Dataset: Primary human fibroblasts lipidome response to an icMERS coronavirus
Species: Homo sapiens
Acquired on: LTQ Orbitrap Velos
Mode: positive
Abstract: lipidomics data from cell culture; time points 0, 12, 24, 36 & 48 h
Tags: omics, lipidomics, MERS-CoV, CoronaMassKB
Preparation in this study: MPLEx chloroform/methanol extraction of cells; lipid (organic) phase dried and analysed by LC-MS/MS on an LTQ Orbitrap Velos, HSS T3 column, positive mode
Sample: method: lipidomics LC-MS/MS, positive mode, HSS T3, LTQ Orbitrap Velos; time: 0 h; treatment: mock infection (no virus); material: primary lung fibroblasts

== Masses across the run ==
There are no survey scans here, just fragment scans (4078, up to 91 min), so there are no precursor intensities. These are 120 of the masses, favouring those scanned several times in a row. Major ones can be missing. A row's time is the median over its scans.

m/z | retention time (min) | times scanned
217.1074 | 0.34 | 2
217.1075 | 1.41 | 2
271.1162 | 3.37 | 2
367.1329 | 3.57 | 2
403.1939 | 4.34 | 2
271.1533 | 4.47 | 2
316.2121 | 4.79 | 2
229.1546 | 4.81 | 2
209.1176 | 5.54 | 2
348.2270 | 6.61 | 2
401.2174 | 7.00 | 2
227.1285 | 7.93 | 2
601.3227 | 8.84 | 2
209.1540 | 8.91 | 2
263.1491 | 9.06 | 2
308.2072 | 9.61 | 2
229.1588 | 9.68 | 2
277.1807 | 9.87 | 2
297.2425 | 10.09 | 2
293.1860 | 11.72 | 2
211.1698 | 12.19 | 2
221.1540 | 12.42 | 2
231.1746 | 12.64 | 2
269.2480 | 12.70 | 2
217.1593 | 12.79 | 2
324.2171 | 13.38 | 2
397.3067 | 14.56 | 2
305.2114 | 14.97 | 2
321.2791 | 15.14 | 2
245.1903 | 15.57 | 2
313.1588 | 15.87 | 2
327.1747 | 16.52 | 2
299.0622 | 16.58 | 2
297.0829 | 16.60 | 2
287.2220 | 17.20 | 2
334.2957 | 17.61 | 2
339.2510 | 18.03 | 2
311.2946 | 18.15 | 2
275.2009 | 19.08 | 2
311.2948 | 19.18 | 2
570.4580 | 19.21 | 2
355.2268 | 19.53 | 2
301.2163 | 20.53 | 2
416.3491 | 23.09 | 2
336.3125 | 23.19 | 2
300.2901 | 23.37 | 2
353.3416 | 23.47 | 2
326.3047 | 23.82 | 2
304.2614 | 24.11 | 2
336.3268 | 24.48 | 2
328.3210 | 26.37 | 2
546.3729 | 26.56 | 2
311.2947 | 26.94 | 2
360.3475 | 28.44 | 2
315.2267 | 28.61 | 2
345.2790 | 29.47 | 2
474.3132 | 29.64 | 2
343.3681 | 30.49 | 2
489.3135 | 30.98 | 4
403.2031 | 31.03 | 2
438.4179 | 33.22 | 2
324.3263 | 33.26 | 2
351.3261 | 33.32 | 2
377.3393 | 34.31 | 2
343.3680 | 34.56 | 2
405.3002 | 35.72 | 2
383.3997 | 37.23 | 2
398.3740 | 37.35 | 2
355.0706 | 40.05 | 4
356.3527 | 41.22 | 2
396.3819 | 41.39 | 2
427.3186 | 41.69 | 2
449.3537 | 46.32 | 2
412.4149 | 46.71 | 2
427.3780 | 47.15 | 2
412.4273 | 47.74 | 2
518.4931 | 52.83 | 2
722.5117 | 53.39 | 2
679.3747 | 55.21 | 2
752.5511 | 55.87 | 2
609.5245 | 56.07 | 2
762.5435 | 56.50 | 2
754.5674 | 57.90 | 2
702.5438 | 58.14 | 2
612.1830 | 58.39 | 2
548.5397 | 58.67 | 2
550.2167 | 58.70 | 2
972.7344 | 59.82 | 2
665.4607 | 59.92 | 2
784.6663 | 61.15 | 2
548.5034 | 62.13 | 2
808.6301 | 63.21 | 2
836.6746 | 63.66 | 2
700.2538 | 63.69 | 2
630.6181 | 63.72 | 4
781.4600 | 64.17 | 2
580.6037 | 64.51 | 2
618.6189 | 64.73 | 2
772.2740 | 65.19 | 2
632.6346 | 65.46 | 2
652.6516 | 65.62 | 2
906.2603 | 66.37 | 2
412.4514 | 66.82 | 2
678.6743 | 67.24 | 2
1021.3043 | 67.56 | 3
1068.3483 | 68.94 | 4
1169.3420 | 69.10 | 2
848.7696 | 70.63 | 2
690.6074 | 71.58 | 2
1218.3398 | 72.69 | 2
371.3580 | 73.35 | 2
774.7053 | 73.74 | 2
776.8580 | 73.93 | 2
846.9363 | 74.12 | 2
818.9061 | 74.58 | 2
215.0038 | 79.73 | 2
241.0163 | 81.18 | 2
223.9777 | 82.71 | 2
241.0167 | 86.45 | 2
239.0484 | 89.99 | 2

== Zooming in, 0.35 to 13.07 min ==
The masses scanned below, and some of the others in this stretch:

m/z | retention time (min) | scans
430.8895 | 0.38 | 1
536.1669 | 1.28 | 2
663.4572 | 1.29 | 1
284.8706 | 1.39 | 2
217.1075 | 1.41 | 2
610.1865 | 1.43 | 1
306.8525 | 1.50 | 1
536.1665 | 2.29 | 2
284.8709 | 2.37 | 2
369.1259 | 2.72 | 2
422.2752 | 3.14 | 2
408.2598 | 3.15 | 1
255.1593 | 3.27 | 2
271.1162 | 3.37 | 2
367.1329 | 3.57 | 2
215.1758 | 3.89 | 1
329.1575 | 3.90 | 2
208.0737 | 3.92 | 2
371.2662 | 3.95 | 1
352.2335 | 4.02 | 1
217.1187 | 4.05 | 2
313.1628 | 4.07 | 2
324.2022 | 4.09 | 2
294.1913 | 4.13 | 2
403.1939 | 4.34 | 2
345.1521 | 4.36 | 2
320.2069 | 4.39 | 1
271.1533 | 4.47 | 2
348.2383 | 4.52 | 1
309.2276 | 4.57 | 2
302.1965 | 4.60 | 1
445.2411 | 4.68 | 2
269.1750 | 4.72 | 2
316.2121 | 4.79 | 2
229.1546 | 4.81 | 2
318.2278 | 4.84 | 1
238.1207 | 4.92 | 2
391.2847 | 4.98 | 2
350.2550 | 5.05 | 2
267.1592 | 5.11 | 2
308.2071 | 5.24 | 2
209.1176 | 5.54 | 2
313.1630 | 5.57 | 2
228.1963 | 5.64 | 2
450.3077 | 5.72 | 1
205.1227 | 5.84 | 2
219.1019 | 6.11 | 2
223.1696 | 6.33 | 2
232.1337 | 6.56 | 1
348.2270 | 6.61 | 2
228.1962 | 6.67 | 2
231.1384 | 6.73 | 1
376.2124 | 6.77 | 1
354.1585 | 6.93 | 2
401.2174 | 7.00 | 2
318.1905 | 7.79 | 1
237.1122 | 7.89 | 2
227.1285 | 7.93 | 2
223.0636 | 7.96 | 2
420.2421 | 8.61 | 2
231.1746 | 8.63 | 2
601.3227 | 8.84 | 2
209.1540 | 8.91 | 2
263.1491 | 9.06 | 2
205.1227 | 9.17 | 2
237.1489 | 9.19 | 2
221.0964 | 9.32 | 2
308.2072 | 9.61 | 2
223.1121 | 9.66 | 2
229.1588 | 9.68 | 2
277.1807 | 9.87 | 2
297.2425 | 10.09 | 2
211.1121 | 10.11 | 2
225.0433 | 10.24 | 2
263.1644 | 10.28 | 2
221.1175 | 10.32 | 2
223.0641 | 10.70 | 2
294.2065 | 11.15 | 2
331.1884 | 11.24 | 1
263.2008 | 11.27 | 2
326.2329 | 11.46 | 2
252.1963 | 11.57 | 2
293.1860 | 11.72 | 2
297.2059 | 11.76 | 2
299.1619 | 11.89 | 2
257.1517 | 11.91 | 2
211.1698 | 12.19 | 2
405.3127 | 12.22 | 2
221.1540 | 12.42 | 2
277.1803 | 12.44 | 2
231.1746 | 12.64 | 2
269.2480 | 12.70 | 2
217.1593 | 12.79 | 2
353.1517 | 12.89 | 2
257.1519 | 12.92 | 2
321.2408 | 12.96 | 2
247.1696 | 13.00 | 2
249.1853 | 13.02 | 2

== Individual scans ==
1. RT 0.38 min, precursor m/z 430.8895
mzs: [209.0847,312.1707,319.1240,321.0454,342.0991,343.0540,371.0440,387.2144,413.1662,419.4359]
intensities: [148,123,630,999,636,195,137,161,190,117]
Reads as inorganic or metal-containing ion. This scan alone may not settle the call. (p = 0.74)

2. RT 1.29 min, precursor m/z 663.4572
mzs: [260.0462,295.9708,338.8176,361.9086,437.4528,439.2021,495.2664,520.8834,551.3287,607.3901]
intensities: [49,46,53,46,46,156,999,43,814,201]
Likely Tris(2,4-di-tert-butylphenyl)phosphate, CC(C)(C)c1ccc(OP(=O)(Oc2ccc(C(C)(C)C)cc2C(C)(C)C)Oc2ccc(C(C)(C)C)cc2C(C)(C)C)c(C(C)(C)C)c1 (C42H63O4P, [M+H]+). (p = 0.79). Likely class: Organic phosphoric acids and derivatives.
Peak assignments: 439.2021: C26H32O4P+ | 495.2664: C30H40O4P+ | 551.3287: C34H48O4P+ | 607.3901: C38H56O4P+ loss of C4H8
Possible structures for C42H63O4P [M+H]+ (probability): Tris(2,4-di-tert-butylphenyl)phosphate, CC(C)(C)c1ccc(OP(=O)(Oc2ccc(C(C)(C)C)cc2C(C)(C)C)Oc2ccc(C(C)(C)C)cc2C(C)(C)C)c(C(C)(C)C)c1: 79% | tris(3,5-ditert-butylphenyl) phosphate, CC(C)(C)c1cc(OP(=O)(Oc2cc(C(C)(C)C)cc(C(C)(C)C)c2)Oc2cc(C(C)(C)C)cc(C(C)(C)C)c2)cc(C(C)(C)C)c1: 4% | something else: 17%

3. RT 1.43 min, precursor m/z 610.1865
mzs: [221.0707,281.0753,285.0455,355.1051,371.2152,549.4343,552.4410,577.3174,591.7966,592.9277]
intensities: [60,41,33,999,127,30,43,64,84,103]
Best ion formula, uncertain: C31H25F5N5O3+. (p = 0.51).
Peak assignments: 221.0707: C14H9N2O+ | 281.0753: C21H10F+

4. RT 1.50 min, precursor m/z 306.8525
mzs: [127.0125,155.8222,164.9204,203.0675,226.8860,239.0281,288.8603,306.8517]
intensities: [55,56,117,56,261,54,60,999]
Reads as inorganic or metal-containing ion. (p = 0.65)

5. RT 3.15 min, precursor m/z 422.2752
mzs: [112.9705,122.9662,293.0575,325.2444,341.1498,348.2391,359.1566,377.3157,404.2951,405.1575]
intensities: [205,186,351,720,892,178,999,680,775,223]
The ion is C20H40NO8+. This scan alone may not settle the call. Some main peaks are unassigned, so the spectrum may be mixed.

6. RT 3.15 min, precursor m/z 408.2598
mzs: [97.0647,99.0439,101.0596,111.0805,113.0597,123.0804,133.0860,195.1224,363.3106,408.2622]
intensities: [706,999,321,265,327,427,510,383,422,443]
C19H38NO8+; most likely C19H34O8 as [M+NH4]+. No structure assigned. (p = 0.76).
Peak assignments: 97.0647: C6H9O+ | 99.0439: C5H7O2+ | 101.0596: C5H9O2+ | 111.0805: C7H11O+ | 113.0597: C6H9O2+ | 123.0804: C8H11O+ | 133.0860: C6H13O3+ | 195.1224: C8H19O5+ | 408.2622: C19H38NO8+ precursor

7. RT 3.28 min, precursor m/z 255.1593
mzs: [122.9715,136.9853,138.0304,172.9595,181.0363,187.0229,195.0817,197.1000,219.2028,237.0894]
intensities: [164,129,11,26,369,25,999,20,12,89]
The ion is C14H23O4+. This scan alone may not settle the call. Some main peaks are unassigned, so the spectrum may be mixed.

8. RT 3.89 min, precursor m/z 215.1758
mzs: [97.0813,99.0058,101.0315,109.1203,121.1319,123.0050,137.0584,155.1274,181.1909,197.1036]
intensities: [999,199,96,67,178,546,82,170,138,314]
Best ion formula, uncertain: C11H23N2O2+. This scan alone may not settle the call. Some main peaks are unassigned, so the spectrum may be mixed.

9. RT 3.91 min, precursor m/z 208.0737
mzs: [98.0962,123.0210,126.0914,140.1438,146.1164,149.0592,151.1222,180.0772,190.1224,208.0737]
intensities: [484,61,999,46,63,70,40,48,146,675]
By mass alone: 98.0962 C6H12N+. Ranked ion formulas (unconfirmed): C7H15NO4P+, score 0.40.

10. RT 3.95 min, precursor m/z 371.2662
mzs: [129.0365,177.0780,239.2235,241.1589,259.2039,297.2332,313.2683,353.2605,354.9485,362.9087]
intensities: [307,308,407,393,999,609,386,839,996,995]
Mass differences fit C5H8O4 to 239.2235.

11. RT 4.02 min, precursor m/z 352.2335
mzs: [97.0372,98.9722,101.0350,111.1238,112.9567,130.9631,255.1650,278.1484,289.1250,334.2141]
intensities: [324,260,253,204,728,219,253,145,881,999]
The ion is C16H34NO7+. This scan alone may not settle the call. Some main peaks are unassigned, so the spectrum may be mixed.

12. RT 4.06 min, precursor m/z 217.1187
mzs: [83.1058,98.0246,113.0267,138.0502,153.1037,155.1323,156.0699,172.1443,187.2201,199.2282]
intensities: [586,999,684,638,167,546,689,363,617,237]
Best ion formula, uncertain: C9H17N2O4+. This scan alone may not settle the call. Some main peaks are unassigned, so the spectrum may be mixed.

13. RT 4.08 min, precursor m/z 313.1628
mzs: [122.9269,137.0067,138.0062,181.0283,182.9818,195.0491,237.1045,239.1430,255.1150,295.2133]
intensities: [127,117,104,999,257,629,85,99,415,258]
Best ion formula, uncertain: C14H26NaO6+. This scan alone may not settle the call. Some main peaks are unassigned, so the spectrum may be mixed.

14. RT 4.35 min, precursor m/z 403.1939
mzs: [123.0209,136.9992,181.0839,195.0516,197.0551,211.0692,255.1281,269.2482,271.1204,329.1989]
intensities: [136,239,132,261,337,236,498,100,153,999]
Best ion formula, uncertain: C17H32NaO9+. This scan alone may not settle the call.

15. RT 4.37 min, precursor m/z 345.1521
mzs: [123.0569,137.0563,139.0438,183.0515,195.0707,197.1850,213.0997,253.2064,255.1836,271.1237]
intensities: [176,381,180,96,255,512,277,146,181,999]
Best ion formula, uncertain: C14H26NaO8+. This scan alone may not settle the call. Some main peaks are unassigned, so the spectrum may be mixed.

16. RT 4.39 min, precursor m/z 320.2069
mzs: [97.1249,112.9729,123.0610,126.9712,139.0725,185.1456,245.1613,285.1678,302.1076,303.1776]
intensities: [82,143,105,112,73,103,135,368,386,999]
Best ion formula, uncertain: C15H30NO6+. This scan alone may not settle the call.

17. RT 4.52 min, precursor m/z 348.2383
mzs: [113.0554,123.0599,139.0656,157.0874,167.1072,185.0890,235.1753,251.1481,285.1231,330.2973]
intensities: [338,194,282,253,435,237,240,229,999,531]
Best ion formula, uncertain: C17H34NO6+. This scan alone may not settle the call. Some main peaks are unassigned, so the spectrum may be mixed.

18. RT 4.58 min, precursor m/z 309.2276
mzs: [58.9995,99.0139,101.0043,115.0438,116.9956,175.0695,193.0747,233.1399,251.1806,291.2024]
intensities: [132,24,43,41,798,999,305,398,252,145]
The ion is C15H33O6+. This scan alone may not settle the call. Some main peaks are unassigned, so the spectrum may be mixed.

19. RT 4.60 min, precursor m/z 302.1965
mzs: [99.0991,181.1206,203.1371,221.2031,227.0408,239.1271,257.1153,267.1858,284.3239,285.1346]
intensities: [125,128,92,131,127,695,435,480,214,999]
Best ion formula, uncertain: C15H28NO5+. Some main peaks are unassigned, so the spectrum may be mixed.

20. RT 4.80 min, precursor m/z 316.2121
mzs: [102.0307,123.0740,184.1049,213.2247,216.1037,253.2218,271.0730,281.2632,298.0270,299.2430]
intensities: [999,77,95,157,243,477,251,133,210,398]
Best ion formula, uncertain: C16H30NO5+. Some main peaks are unassigned, so the spectrum may be mixed.

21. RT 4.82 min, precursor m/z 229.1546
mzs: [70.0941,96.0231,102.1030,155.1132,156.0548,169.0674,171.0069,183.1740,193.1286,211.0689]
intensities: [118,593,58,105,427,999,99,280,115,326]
The ion is C11H21N2O3+. This scan alone may not settle the call. Some main peaks are unassigned, so the spectrum may be mixed.

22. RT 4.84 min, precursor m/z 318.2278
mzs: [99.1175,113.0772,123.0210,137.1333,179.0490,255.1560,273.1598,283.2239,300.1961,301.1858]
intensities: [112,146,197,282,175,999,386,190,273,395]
By mass alone: 137.1333 C10H17+, 99.1175 C7H15+.

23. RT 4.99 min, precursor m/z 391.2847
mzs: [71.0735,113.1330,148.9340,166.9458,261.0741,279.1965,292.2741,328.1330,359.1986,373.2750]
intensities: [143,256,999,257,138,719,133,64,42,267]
Best ion formula, uncertain: C24H39O4+. Some main peaks are unassigned, so the spectrum may be mixed.

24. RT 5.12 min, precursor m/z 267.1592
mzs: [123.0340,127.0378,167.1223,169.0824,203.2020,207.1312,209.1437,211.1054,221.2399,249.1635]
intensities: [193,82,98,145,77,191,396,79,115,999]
The ion is C15H23O4+. This scan alone may not settle the call. Some main peaks are unassigned, so the spectrum may be mixed.

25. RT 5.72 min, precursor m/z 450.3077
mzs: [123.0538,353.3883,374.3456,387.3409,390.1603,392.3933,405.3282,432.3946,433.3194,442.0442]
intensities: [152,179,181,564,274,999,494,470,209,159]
Not annotated.

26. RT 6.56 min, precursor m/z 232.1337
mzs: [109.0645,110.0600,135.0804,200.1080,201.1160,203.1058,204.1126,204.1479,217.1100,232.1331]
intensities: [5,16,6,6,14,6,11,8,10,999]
Best ion formula, uncertain: C14H18NO2+. (p = 0.85).
Peak assignments: 109.0645: C7H9O+ | 110.0600: C6H8NO+ | 135.0804: C9H11O+ loss of C5H7NO | 200.1080: C13H14NO+ loss of CH4O | 201.1160: C13H15NO+• | 203.1058: C13H15O2+ loss of CH3N | 217.1100: C13H15NO2+• | 232.1331: C14H18NO2+ precursor

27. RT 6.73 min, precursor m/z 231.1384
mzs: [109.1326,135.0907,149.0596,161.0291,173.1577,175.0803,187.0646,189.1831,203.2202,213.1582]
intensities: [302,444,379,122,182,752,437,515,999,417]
The ion is C15H19O2+. This scan alone may not settle the call. Some main peaks are unassigned, so the spectrum may be mixed.

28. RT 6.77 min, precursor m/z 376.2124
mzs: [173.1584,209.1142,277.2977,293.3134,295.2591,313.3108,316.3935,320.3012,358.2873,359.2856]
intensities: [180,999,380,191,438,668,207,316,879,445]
Best ion formula, uncertain: C21H30NO5+. This scan alone may not settle the call. Some main peaks are unassigned, so the spectrum may be mixed.

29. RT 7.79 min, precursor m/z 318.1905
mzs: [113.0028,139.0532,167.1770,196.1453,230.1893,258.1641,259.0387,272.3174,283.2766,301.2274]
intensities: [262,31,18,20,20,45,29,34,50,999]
Best ion formula, uncertain: C15H28NO6+. This scan alone may not settle the call. Some main peaks are unassigned, so the spectrum may be mixed.

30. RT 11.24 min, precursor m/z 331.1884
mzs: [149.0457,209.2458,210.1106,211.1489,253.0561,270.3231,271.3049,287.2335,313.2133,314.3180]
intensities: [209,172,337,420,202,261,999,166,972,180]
Best ion formula, uncertain: C18H28NaO4+. Some main peaks are unassigned, so the spectrum may be mixed.

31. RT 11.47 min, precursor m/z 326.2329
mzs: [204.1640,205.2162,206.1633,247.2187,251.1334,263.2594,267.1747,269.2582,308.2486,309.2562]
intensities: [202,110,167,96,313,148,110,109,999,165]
Best ion formula, uncertain: C18H32NO4+. Some main peaks are unassigned, so the spectrum may be mixed.

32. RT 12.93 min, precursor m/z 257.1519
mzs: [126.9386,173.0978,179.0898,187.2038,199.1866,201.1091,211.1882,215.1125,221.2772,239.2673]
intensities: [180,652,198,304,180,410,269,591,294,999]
The ion is C15H22NaO2+. This ion alone may not settle the call. Some main peaks are unassigned, so the spectrum may be mixed.

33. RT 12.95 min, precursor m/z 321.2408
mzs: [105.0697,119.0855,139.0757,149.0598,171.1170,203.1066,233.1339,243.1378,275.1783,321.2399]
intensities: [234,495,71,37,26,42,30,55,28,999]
Best ion formula, uncertain: C18H34NaO3+. (p = 0.51).
Peak assignments: 105.0697: C8H9+ | 119.0855: C9H11+ | 139.0757: C8H11O2+ | 321.2399: C18H34NaO3+ precursor

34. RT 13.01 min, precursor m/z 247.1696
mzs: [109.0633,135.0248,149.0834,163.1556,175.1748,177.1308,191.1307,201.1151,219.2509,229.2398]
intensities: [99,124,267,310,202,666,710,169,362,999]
The ion is C16H23O2+. This scan alone may not settle the call. Some main peaks are unassigned, so the spectrum may be mixed.

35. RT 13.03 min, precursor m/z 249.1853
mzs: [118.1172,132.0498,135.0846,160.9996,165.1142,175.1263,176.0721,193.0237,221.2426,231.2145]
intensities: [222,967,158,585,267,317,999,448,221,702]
The ion is C16H25O2+. This scan alone may not settle the call. Some main peaks are unassigned, so the spectrum may be mixed.

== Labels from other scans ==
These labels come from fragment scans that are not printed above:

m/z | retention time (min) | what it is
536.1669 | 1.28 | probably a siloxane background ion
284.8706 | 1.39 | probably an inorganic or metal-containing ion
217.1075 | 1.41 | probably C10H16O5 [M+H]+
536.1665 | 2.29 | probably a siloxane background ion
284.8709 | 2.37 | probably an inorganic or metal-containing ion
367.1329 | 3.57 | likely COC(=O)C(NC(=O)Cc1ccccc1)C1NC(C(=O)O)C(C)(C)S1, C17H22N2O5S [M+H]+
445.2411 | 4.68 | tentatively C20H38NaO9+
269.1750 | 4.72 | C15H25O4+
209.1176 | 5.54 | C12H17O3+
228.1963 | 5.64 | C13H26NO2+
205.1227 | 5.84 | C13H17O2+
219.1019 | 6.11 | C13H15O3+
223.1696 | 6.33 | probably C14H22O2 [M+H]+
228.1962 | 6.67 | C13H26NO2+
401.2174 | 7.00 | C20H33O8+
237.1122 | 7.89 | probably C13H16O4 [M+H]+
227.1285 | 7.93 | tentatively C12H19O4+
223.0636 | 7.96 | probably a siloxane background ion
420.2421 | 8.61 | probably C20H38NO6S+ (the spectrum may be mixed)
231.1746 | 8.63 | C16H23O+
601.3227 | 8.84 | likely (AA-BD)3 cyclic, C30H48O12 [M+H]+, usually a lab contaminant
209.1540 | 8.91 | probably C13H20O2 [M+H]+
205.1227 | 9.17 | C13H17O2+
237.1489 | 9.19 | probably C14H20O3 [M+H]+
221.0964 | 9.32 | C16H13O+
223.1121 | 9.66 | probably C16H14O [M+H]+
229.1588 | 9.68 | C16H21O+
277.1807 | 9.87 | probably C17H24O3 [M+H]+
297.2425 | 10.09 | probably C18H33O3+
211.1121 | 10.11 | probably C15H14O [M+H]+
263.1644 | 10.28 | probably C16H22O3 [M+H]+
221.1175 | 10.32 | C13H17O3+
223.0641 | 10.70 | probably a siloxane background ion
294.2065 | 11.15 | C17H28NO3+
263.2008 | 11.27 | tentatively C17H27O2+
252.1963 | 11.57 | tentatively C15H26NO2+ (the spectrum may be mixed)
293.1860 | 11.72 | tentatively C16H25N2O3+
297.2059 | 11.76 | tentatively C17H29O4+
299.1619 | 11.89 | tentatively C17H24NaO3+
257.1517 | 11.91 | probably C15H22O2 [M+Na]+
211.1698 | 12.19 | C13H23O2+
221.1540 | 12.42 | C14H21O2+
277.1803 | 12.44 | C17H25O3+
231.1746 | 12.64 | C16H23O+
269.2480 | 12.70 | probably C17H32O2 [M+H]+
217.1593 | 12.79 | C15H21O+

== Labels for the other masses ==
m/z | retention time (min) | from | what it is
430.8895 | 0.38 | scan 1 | probably an inorganic or metal-containing ion
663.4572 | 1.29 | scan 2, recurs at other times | likely Tris(2,4-di-tert-butylphenyl)phosphate, C42H63O4P [M+H]+, usually a lab contaminant (perhaps background, or a peak's tail)
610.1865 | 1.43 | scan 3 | tentatively C31H25F5N5O3+
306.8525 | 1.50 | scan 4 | probably an inorganic or metal-containing ion
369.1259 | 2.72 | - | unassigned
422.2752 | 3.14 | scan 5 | probably C20H40NO8+ (the spectrum may be mixed)
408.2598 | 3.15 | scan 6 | probably C19H34O8 [M+NH4]+
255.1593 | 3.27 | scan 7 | probably C14H23O4+ (the spectrum may be mixed)
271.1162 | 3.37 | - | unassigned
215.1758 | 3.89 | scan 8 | tentatively C11H23N2O2+ (the spectrum may be mixed)
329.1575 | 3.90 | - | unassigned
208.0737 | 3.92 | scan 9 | unassigned
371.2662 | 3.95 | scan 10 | unassigned
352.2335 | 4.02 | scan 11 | probably C16H34NO7+ (the spectrum may be mixed)
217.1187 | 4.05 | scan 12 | tentatively C9H17N2O4+ (the spectrum may be mixed)
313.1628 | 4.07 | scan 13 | tentatively C14H26NaO6+ (the spectrum may be mixed)
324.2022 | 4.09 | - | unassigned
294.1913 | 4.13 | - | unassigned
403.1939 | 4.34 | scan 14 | tentatively C17H32NaO9+
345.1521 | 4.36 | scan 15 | tentatively C14H26NaO8+ (the spectrum may be mixed)
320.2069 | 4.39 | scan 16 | tentatively C15H30NO6+
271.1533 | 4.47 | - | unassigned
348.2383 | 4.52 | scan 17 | tentatively C17H34NO6+ (the spectrum may be mixed)
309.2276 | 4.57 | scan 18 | probably C15H33O6+ (the spectrum may be mixed)
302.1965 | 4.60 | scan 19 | tentatively C15H28NO5+ (the spectrum may be mixed)
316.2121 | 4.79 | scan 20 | tentatively C16H30NO5+ (the spectrum may be mixed)
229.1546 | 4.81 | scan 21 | probably C11H21N2O3+ (the spectrum may be mixed)
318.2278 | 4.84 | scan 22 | unassigned
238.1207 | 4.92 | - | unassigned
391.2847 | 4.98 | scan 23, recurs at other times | tentatively C24H39O4+ (the spectrum may be mixed) (perhaps background, or a peak's tail)
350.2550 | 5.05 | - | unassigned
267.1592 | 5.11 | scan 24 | probably C15H23O4+ (the spectrum may be mixed)
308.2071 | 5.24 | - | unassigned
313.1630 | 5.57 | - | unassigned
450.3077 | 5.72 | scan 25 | unassigned
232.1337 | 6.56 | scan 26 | tentatively C14H18NO2+
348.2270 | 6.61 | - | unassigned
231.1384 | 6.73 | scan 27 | probably C15H19O2+ (the spectrum may be mixed)
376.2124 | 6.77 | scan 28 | tentatively C21H30NO5+ (the spectrum may be mixed)
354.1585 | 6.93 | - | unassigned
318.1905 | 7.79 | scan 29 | tentatively C15H28NO6+ (the spectrum may be mixed)
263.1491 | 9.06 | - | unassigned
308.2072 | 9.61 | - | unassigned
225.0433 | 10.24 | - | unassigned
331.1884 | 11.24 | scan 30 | tentatively C18H28NaO4+ (the spectrum may be mixed)
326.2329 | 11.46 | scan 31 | tentatively C18H32NO4+ (the spectrum may be mixed)
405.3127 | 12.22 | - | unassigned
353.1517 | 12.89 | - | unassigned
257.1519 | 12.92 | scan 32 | probably C15H22NaO2+ (the spectrum may be mixed)
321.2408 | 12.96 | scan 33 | tentatively C18H34NaO3+
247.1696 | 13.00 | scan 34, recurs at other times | probably C16H23O2+ (the spectrum may be mixed) (perhaps background, or a peak's tail)
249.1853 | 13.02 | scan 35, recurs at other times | probably C16H25O2+ (the spectrum may be mixed) (perhaps background, or a peak's tail)